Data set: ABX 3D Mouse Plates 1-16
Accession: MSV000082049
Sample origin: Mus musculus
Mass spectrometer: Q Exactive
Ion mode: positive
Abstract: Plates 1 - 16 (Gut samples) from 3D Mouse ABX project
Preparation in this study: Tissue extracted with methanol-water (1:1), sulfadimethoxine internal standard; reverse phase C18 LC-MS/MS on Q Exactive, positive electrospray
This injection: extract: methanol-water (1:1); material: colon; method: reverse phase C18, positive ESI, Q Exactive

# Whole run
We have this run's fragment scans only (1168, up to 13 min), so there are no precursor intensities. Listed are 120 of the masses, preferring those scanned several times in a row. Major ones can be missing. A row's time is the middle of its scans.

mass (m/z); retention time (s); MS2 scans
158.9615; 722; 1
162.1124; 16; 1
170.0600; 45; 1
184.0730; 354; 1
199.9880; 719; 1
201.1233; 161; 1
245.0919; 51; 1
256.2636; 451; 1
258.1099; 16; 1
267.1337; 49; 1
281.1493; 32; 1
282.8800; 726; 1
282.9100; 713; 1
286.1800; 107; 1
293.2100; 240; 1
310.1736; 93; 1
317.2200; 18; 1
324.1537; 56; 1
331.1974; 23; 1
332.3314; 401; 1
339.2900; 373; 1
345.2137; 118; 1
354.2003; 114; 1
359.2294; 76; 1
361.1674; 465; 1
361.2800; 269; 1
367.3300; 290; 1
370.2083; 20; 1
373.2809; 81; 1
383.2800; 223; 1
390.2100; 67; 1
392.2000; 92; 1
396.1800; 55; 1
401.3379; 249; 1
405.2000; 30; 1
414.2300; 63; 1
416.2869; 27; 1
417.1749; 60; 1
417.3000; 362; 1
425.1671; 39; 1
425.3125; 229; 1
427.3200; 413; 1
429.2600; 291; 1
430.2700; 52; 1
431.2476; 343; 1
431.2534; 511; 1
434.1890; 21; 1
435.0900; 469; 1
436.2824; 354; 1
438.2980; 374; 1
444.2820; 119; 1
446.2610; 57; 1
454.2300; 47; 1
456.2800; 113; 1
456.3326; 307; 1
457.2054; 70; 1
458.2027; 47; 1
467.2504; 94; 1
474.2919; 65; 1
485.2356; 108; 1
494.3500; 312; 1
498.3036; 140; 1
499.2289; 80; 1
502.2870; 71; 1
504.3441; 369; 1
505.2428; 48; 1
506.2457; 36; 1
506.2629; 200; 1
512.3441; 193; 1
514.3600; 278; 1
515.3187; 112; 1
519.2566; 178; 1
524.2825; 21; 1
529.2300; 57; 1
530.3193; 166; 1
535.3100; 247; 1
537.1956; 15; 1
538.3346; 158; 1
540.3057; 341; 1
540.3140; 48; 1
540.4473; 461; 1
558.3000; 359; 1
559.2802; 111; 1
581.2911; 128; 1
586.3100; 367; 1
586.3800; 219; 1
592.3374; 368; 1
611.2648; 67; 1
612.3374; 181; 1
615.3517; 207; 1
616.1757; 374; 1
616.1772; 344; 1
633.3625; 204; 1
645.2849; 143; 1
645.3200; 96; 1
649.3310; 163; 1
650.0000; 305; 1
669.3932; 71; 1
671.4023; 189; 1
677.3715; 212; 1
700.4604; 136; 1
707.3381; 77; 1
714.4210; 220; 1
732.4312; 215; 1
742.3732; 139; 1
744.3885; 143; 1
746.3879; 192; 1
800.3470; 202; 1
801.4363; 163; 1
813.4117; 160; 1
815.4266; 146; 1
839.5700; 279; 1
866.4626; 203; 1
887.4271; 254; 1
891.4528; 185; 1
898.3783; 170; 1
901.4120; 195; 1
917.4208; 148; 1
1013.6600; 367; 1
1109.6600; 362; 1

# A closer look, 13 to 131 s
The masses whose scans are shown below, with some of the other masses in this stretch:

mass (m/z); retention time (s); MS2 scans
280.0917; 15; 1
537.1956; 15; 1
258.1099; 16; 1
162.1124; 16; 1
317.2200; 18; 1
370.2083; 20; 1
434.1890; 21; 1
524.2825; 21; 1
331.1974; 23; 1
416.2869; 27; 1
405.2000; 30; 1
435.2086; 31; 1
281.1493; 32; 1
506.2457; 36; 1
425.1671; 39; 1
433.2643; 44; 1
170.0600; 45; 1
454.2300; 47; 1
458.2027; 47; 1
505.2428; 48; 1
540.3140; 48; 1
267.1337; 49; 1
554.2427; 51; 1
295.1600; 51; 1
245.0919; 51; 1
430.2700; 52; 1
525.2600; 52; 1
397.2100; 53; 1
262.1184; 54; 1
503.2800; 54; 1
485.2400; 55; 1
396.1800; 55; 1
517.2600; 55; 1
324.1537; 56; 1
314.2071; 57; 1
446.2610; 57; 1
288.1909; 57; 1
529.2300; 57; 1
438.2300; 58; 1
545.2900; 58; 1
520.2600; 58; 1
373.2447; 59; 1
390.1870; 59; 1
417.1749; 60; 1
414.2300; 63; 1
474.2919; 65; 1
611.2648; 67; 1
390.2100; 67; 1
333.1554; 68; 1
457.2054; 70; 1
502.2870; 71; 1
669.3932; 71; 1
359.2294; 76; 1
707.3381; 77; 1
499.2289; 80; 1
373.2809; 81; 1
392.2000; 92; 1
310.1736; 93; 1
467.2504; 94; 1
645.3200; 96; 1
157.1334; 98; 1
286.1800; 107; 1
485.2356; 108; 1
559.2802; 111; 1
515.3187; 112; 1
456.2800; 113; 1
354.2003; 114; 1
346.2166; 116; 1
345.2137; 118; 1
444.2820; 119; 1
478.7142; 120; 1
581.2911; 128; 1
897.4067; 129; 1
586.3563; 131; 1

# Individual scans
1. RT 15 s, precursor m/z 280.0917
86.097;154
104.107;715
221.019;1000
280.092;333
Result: Glycero-3-phosphocholine, C[N+](C)(C)CCOP(=O)([O-])OCC(O)CO; C8H20NO6P, [M+Na]+. No standard was run. (p = 0.98). Likely class: Glycerophospholipids.
Peak assignments: 86.097: C5H12N+; 104.107: C5H14NO+ choline; 221.019: C5H11NaO6P+; 280.092: C8H20NNaO6P+ (precursor)
Chance of each structure for C8H20NO6P [M+Na]+: Glycero-3-phosphocholine, C[N+](C)(C)CCOP(=O)([O-])OCC(O)CO 0.98; something else 0.02

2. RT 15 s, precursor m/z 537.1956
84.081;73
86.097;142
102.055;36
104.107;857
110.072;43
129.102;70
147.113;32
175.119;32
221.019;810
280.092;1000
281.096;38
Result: Elutes with scan 1, and together they fit one molecule, C8H20NO6P, as [M+Na]+ there and [2M+Na]+ here. Glycero-3-phosphocholine, C[N+](C)(C)CCOP(=O)([O-])OCC(O)CO; C8H20NO6P, [2M+Na]+. No standard was run. (p = 0.91). Likely class: Glycerophospholipids. This ion alone may not settle the call.
Peak assignments: 84.081: C5H10N+; 86.097: C5H12N+; 104.107: C5H14NO+ choline; 280.092: C8H20NNaO6P+

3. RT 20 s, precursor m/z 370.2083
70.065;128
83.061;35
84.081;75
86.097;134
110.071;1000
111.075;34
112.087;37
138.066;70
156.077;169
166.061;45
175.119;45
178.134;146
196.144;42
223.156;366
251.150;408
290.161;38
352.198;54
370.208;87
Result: C16H28N5O5+; most likely C16H27N5O5 as [M+H]+. No structure assigned. (p = 0.73).
Peak assignments: 70.065: C4H8N+; 84.081: C5H10N+; 86.097: C5H12N+; 110.071: C5H8N3+; 138.066: C6H8N3O+; 156.077: C6H10N3O2+; 166.061: C7H8N3O2+; 175.119: C6H15N4O2+; 178.134: C10H16N3+; 196.144: C10H18N3O+; 223.156: C11H19N4O+; 251.150: C12H19N4O2+; 352.198: C16H26N5O4+; 370.208: C16H28N5O5+ (precursor)

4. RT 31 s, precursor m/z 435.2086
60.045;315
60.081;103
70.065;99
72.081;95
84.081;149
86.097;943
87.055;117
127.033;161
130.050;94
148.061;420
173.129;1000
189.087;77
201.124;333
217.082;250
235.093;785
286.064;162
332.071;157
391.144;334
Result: C17H31N4O9+; most likely C17H30N4O9 as [M+H]+. No structure assigned. (p = 0.99). Likely class: Polypeptides.
Peak assignments: 60.045: C2H6NO+; 60.081: C3H10N+; 70.065: C4H8N+; 72.081: C4H10N+; 84.081: C5H10N+; 86.097: C5H12N+; 87.055: C3H7N2O+; 130.050: C5H8NO3+; 148.061: C5H10NO4+; 173.129: C8H17N2O2+; 189.087: C7H13N2O4+; 201.124: C9H17N2O3+; 217.082: C8H13N2O5+; 235.093: C8H15N2O6+

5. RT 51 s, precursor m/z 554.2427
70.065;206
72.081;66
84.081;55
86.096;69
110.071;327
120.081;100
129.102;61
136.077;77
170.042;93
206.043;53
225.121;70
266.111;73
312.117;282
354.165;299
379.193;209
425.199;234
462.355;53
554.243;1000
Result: Precursor loses C5H7NO3 to 425.199. Low-mass fragments fit 120.081 C8H10N+, 110.071 C5H8N3+, 86.096 C5H12N+, 84.081 C5H10N+, 72.081 C4H10N+, 70.065 C4H8N+. No formula scored well. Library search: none.

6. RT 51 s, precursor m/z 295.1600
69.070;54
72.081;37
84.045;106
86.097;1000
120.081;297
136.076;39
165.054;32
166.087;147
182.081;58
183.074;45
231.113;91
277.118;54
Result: Low-mass fragments fit 120.081 C8H10N+, 86.097 C5H12N+, 84.045 C4H6NO+, 69.070 C5H9+. No formula scored well. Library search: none.

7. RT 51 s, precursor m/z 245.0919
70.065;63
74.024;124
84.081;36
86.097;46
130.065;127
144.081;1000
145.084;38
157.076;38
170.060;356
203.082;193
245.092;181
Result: Ion formula C13H13N2O3+; adduct and structure open. This scan alone may not settle the call. (p = 0.95).
Peak assignments: 70.065: C4H8N+; 74.024: C2H4NO2+; 130.065: C9H8N+; 144.081: C10H10N+; 170.060: C11H8NO+; 203.082: C11H11N2O2+; 245.092: C13H13N2O3+ (precursor)

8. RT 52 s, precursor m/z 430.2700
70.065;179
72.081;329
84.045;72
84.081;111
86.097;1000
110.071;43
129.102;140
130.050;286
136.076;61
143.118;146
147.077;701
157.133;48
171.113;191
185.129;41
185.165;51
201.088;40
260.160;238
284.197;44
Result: Tentative formulas, best first: C24H36N3O4+, score 0.65. If right, neutral C24H35N3O4, [M+H]+. If C24H36N3O4+: peaks explained: 284.197 C14H26N3O3+, 260.160 C11H22N3O4+, 185.165 C10H21N2O+, 185.129 C9H17N2O2+, 171.113 C8H15N2O2+, 157.133 C8H17N2O+, 147.077 C5H11N2O3+, 143.118 C7H15N2O+, 136.076 C8H10NO+, 130.050 C5H8NO3+, 110.071 C5H8N3+, 86.097 C5H12N+, 84.081 C5H10N+, 84.045 C4H6NO+, 72.081 C4H10N+, 70.065 C4H8N+. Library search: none.

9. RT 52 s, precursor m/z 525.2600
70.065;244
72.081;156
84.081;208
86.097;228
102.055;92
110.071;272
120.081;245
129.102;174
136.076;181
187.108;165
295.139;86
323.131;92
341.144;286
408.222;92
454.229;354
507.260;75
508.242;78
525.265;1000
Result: Low-mass fragments fit 136.076 C8H10NO+, 120.081 C8H10N+, 110.071 C5H8N3+, 102.055 C4H8NO2+, 86.097 C5H12N+, 84.081 C5H10N+, 72.081 C4H10N+, 70.065 C4H8N+. No formula scored well. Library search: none.

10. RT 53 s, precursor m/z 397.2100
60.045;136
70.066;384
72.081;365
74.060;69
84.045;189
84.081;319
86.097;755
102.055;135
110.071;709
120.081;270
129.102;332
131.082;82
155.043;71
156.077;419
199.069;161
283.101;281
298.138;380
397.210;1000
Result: Low-mass fragments fit 156.077 C6H10N3O2+, 131.082 C5H11N2O2+, 120.081 C8H10N+, 110.071 C5H8N3+, 102.055 C4H8NO2+, 86.097 C5H12N+, 84.081 C5H10N+, 84.045 C4H6NO+, 74.060 C3H8NO+, 72.081 C4H10N+, 70.066 C4H8N+, 60.045 C2H6NO+. No formula scored well. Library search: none.

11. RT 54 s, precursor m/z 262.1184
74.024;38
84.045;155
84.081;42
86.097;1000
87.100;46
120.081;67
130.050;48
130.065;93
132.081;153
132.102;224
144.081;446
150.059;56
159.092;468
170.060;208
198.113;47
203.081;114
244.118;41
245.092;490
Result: Trp-gly, NC(Cc1c[nH]c2ccccc12)C(=O)NCC(=O)O or a close isomer (C13H15N3O3, [M+H]+). (p = 0.93). Likely class: Carboxylic acids and derivatives.
Peak assignments: 84.045: C4H6NO+; 84.081: C5H10N+; 86.097: C5H12N+; 120.081: C8H10N+; 130.050: C5H8NO3+; 130.065: C9H8N+; 132.081: C9H10N+; 144.081: C10H10N+; 159.092: C10H11N2+; 170.060: C11H8NO+; 203.081: C11H11N2O2+; 245.092: C13H13N2O3+
Chance of each structure for C13H15N3O3 [M+H]+: Trp-gly, NC(Cc1c[nH]c2ccccc12)C(=O)NCC(=O)O 0.46; something else 0.54

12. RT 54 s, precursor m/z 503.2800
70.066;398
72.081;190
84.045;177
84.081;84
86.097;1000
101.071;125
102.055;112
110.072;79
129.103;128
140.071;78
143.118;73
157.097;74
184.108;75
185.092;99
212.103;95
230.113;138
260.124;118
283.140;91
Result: Tentative composition C21H39N6O8+. This ion alone may not settle the call. (p = 0.73).
Peak assignments: 70.066: C4H8N+; 72.081: C4H10N+; 84.045: C4H6NO+; 84.081: C5H10N+; 86.097: C5H12N+; 101.071: C4H9N2O+; 102.055: C4H8NO2+; 110.072: C5H8N3+; 140.071: C7H10NO2+; 143.118: C7H15N2O+; 157.097: C7H13N2O2+; 184.108: C8H14N3O2+; 185.092: C8H13N2O3+; 212.103: C9H14N3O3+; 230.113: C9H16N3O4+; 260.124: C10H18N3O5+

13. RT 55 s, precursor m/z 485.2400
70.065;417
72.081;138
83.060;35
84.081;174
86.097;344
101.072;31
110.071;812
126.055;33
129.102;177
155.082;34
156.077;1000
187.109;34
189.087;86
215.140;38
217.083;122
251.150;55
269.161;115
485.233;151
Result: Low-mass fragments fit 156.077 C6H10N3O2+, 110.071 C5H8N3+, 86.097 C5H12N+, 84.081 C5H10N+, 72.081 C4H10N+, 70.065 C4H8N+. Tentative formulas, best first: C25H33N4O6+, score 0.10. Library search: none.

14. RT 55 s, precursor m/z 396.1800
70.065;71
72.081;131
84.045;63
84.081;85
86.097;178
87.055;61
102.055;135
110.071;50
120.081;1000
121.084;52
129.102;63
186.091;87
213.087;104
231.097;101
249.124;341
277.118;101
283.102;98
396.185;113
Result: Low-mass fragments fit 120.081 C8H10N+, 110.071 C5H8N3+, 102.055 C4H8NO2+, 87.055 C3H7N2O+, 86.097 C5H12N+, 84.081 C5H10N+, 84.045 C4H6NO+, 72.081 C4H10N+, 70.065 C4H8N+. Tentative formulas, best first: C15H30N3O7S+, score 0.47. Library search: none.

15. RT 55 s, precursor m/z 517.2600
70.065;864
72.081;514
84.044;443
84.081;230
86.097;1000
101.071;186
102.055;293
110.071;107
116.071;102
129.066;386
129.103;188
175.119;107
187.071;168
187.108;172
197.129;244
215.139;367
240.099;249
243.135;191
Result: Low-mass fragments fit 129.066 C5H9N2O2+, 116.071 C5H10NO2+, 110.071 C5H8N3+, 102.055 C4H8NO2+, 101.071 C4H9N2O+, 86.097 C5H12N+, 84.081 C5H10N+, 84.044 C4H6NO+, 72.081 C4H10N+, 70.065 C4H8N+. Tentative formulas, best first: C20H41N2O13+, score 0.46. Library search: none.

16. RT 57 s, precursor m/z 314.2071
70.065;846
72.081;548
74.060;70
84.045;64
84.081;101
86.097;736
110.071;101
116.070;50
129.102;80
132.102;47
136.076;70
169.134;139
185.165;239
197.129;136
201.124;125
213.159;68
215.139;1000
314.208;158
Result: C15H28N3O4+; most likely C15H27N3O4 as [M+H]+. No structure assigned. (p = 0.78).
Peak assignments: 70.065: C4H8N+; 72.081: C4H10N+; 74.060: C3H8NO+; 84.045: C4H6NO+; 84.081: C5H10N+; 86.097: C5H12N+; 110.071: C5H8N3+; 116.070: C5H10NO2+; 132.102: C6H14NO2+; 136.076: C8H10NO+; 169.134: C9H17N2O+; 185.165: C10H21N2O+; 197.129: C10H17N2O2+; 201.124: C9H17N2O3+; 213.159: C11H21N2O2+; 215.139: C10H19N2O3+; 314.208: C15H28N3O4+ (precursor)

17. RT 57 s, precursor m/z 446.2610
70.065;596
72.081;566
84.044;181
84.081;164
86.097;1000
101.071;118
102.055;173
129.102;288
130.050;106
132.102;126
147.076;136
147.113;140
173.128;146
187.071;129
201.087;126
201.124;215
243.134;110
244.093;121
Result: C19H36N5O7+; most likely C19H35N5O7 as [M+H]+. No structure assigned. This scan alone may not settle the call. (p = 0.92).
Peak assignments: 70.065: C4H8N+; 72.081: C4H10N+; 84.044: C4H6NO+; 84.081: C5H10N+; 86.097: C5H12N+; 101.071: C4H9N2O+; 102.055: C4H8NO2+; 130.050: C5H8NO3+; 132.102: C6H14NO2+; 147.076: C5H11N2O3+; 147.113: C6H15N2O2+; 173.128: C8H17N2O2+; 187.071: C7H11N2O4+; 201.087: C8H13N2O4+; 201.124: C9H17N2O3+; 243.134: C11H19N2O4+; 244.093: C9H14N3O5+
Chance of each structure for C19H35N5O7 [M+H]+: CC(C)CC(NC(=O)C(CO)NC(=O)C(CCC(N)=O)NC(=O)C(N)C(C)C)C(=O)O (in silico) 0.09; CCC(C)C(NC(=O)C(CO)NC(=O)C(CCC(N)=O)NC(=O)C(N)C(C)C)C(=O)O (in silico) 0.05; something else 0.86

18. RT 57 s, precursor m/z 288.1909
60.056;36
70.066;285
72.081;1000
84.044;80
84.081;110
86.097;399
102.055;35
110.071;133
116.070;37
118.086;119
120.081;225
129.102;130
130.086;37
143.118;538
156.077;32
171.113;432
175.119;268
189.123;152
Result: [M+H]+ of C13H25N3O4; a weak lead is Val-Ala-Val, CC(NC(=O)C(N)C(C)C)C(=O)NC(C(=O)O)C(C)C or something close to it. (p = 0.50). Likely class: Polypeptides.
Peak assignments: 70.066: C4H8N+; 72.081: C4H10N+; 84.044: C4H6NO+; 84.081: C5H10N+; 86.097: C5H12N+; 110.071: C5H8N3+; 118.086: C5H12NO2+; 120.081: C8H10N+; 143.118: C7H15N2O+; 171.113: C8H15N2O2+; 189.123: C8H17N2O3+

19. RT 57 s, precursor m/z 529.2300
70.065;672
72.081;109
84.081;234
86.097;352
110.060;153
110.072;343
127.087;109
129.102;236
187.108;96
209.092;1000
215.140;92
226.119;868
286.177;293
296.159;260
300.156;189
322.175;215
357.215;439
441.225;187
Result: Low-mass fragments fit 127.087 C6H11N2O+, 110.072 C5H8N3+, 110.060 C6H8NO+, 86.097 C5H12N+, 84.081 C5H10N+, 72.081 C4H10N+, 70.065 C4H8N+. No formula scored well. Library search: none.

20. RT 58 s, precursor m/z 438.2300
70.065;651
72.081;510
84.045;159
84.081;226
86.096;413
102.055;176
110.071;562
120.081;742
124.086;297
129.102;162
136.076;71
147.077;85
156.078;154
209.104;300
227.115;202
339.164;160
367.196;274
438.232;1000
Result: Tentative composition C18H33N5NaO6+. This scan alone may not settle the call. (p = 0.69).
Peak assignments: 70.065: C4H8N+; 72.081: C4H10N+; 84.045: C4H6NO+; 84.081: C5H10N+; 86.096: C5H12N+; 102.055: C4H8NO2+; 110.071: C5H8N3+; 120.081: C8H10N+; 124.086: C6H10N3+; 136.076: C8H10NO+; 147.077: C5H11N2O3+; 156.078: C6H10N3O2+; 209.104: C9H13N4O2+; 227.115: C9H15N4O3+; 339.164: C13H24N4NaO5+; 367.196: C15H28N4NaO5+; 438.232: C18H33N5NaO6+ (precursor)

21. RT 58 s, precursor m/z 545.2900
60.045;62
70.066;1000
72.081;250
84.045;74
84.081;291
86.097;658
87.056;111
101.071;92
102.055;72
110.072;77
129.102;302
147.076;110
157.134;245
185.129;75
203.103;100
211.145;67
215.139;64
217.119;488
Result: Low-mass fragments fit 157.134 C8H17N2O+, 147.076 C5H11N2O3+, 110.072 C5H8N3+, 102.055 C4H8NO2+, 101.071 C4H9N2O+, 87.056 C3H7N2O+, 86.097 C5H12N+, 84.081 C5H10N+, 84.045 C4H6NO+, 72.081 C4H10N+, 70.066 C4H8N+, 60.045 C2H6NO+. No formula scored well. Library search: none.

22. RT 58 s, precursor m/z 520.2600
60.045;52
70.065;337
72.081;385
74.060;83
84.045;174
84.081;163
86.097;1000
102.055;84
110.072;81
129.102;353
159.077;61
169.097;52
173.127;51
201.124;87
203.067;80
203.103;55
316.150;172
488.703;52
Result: C21H38N5O10+; most likely C21H37N5O10 as [M+H]+. No structure assigned. This scan alone may not settle the call. (p = 0.85).
Peak assignments: 60.045: C2H6NO+; 70.065: C4H8N+; 72.081: C4H10N+; 74.060: C3H8NO+; 84.045: C4H6NO+; 84.081: C5H10N+; 86.097: C5H12N+; 102.055: C4H8NO2+; 110.072: C5H8N3+; 159.077: C6H11N2O3+; 169.097: C8H13N2O2+; 201.124: C9H17N2O3+; 203.067: C7H11N2O5+; 203.103: C8H15N2O4+; 316.150: C13H22N3O6+
Chance of each structure for C21H37N5O10 [M+H]+: CC(C)CC(NC(=O)C(CCC(=O)O)NC(=O)C(NC(=O)CN)C(C)O)C(=O)NC(C(=O)O)C(C)O (in silico) 0.11; something else 0.89

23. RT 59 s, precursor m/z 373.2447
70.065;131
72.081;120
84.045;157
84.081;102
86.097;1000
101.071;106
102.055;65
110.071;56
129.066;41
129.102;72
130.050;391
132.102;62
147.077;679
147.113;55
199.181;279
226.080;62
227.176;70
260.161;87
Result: [M+H]+ of C17H32N4O5; a weak lead is Ile-Ile-Gln, CCC(C)C(N)C(=O)NC(C(=O)NC(CCC(N)=O)C(=O)O)C(C)CC or something close to it. (p = 0.52).
Peak assignments: 70.065: C4H8N+; 72.081: C4H10N+; 84.045: C4H6NO+; 84.081: C5H10N+; 86.097: C5H12N+; 101.071: C4H9N2O+; 102.055: C4H8NO2+; 110.071: C5H8N3+; 129.066: C5H9N2O2+; 130.050: C5H8NO3+; 132.102: C6H14NO2+; 147.077: C5H11N2O3+; 147.113: C6H15N2O2+; 199.181: C11H23N2O+; 227.176: C12H23N2O2+; 260.161: C11H22N3O4+
Chance of each structure for C17H32N4O5 [M+H]+: Ile-Ile-Gln, CCC(C)C(N)C(=O)NC(C(=O)NC(CCC(N)=O)C(=O)O)C(C)CC 0.12; Ile-Leu-Gln, CCC(C)C(N)C(=O)NC(CC(C)C)C(=O)NC(CCC(N)=O)C(=O)O 0.04; Leu-Leu-Gln, CC(C)CC(N)C(=O)NC(CC(C)C)C(=O)NC(CCC(N)=O)C(=O)O 0.03; something else 0.81

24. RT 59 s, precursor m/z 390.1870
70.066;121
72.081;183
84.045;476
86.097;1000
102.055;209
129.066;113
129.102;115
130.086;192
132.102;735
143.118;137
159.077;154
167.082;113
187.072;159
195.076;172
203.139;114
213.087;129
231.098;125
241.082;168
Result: [M+H]+ of C16H27N3O8; a weak lead is Glu-Glu-Ile, CCC(C)C(NC(=O)C(CCC(=O)O)NC(=O)C(N)CCC(=O)O)C(=O)O or something close to it. (p = 0.51).
Peak assignments: 70.066: C4H8N+; 72.081: C4H10N+; 84.045: C4H6NO+; 86.097: C5H12N+; 102.055: C4H8NO2+; 129.066: C5H9N2O2+; 130.086: C6H12NO2+; 132.102: C6H14NO2+; 143.118: C7H15N2O+; 159.077: C6H11N2O3+; 167.082: C8H11N2O2+; 187.072: C7H11N2O4+; 195.076: C9H11N2O3+; 203.139: C9H19N2O3+; 213.087: C9H13N2O4+; 231.098: C9H15N2O5+; 241.082: C10H13N2O5+
Chance of each structure for C16H27N3O8 [M+H]+: Glu-Glu-Ile, CCC(C)C(NC(=O)C(CCC(=O)O)NC(=O)C(N)CCC(=O)O)C(=O)O 0.12; Glu-Glu-Leu, CC(C)CC(NC(=O)C(CCC(=O)O)NC(=O)C(N)CCC(=O)O)C(=O)O 0.08; something else 0.80

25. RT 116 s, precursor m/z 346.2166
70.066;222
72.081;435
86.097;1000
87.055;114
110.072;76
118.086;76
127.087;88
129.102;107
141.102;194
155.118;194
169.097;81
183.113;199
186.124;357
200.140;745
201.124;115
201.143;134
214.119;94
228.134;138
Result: Low-mass fragments fit 169.097 C8H13N2O2+, 155.118 C8H15N2O+, 141.102 C7H13N2O+, 127.087 C6H11N2O+, 118.086 C5H12NO2+, 110.072 C5H8N3+, 87.055 C3H7N2O+, 86.097 C5H12N+, 72.081 C4H10N+, 70.066 C4H8N+. Tentative formulas, best first: C16H32N3O3S+, score 0.12. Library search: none.

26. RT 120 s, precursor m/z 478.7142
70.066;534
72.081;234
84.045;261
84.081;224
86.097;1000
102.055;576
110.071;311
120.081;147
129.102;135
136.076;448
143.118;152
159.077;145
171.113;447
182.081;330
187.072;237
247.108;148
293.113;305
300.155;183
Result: Low-mass fragments fit 171.113 C8H15N2O2+, 159.077 C6H11N2O3+, 143.118 C7H15N2O+, 136.076 C8H10NO+, 120.081 C8H10N+, 110.071 C5H8N3+, 102.055 C4H8NO2+, 86.097 C5H12N+, 84.081 C5H10N+, 84.045 C4H6NO+, 72.081 C4H10N+, 70.066 C4H8N+. No formula scored well. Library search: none.

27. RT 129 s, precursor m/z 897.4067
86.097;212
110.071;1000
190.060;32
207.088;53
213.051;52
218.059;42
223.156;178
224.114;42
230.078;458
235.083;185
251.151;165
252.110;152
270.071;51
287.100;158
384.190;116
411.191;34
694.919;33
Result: Low-mass fragments fit 110.071 C5H8N3+, 86.097 C5H12N+. No formula scored well. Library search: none.

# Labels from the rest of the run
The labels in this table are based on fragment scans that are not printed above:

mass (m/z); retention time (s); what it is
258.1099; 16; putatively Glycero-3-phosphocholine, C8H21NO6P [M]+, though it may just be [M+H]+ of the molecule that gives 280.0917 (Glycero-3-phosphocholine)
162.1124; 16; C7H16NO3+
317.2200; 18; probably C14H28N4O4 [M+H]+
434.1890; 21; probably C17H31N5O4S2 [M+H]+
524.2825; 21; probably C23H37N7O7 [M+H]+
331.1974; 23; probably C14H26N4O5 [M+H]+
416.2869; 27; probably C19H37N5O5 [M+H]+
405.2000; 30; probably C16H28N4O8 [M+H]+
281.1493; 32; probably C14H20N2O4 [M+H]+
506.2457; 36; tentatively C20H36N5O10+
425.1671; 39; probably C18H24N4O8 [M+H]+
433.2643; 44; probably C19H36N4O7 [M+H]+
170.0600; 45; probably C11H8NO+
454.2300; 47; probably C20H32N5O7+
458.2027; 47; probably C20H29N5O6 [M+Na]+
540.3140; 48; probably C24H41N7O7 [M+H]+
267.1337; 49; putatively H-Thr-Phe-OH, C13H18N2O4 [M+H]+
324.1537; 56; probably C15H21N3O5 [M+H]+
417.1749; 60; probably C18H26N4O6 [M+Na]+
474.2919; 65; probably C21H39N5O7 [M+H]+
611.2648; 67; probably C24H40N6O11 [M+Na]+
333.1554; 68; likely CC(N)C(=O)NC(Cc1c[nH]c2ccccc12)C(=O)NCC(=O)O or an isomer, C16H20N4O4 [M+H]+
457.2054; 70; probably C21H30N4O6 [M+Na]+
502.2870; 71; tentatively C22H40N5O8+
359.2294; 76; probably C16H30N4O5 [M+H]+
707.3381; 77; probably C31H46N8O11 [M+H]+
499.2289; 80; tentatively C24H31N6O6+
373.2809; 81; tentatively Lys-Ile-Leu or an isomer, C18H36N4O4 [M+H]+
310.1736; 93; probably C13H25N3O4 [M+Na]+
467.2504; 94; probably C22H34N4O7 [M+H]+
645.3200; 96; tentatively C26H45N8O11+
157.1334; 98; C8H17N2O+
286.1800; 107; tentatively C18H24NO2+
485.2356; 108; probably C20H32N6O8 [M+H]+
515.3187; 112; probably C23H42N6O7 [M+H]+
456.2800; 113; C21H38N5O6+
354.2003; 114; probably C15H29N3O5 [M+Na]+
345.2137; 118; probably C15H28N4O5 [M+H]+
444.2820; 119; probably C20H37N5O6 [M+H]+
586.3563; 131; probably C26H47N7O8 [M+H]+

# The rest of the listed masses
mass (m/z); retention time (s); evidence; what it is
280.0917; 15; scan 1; Glycero-3-phosphocholine, C8H20NO6P [M+Na]+
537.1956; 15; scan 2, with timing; probably [2M+Na]+ of the molecule that gives 280.0917 (Glycero-3-phosphocholine)
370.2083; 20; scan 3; probably C16H27N5O5 [M+H]+
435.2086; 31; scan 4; probably C17H30N4O9 [M+H]+
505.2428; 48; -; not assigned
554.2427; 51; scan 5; not assigned
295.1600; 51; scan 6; not assigned
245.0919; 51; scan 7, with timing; probably [M+H-NH3]+ of the molecule that gives 262.1184 (Trp-gly or an isomer)
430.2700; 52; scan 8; not assigned
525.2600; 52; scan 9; not assigned
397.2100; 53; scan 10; not assigned
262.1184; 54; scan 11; Trp-gly or an isomer, C13H15N3O3 [M+H]+
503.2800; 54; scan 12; tentatively C21H39N6O8+
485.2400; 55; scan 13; not assigned
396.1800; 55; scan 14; not assigned
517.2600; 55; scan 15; not assigned
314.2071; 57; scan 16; probably C15H27N3O4 [M+H]+
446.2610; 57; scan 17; probably C19H35N5O7 [M+H]+
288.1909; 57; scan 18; tentatively Val-Ala-Val or an isomer, C13H25N3O4 [M+H]+
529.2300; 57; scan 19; not assigned
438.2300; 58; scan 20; tentatively C18H33N5NaO6+
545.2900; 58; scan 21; not assigned
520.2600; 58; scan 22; probably C21H37N5O10 [M+H]+
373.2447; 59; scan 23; tentatively Ile-Ile-Gln or an isomer, C17H32N4O5 [M+H]+
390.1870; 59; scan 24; tentatively Glu-Glu-Ile or an isomer, C16H27N3O8 [M+H]+
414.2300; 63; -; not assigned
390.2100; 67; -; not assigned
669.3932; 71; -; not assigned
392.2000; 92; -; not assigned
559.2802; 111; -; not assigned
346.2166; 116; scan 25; not assigned
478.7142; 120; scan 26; not assigned
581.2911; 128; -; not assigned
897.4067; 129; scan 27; not assigned

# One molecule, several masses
- At 15 s, 2 masses probably come from one molecule, Glycero-3-phosphocholine (C8H20NO6P): 280.0917 [M+Na]+ and 537.1956 [2M+Na]+.
- At 54 s, 2 masses probably come from one molecule, Trp-gly or an isomer (C13H15N3O3): 262.1184 [M+H]+ and 245.0919 [M+H-NH3]+.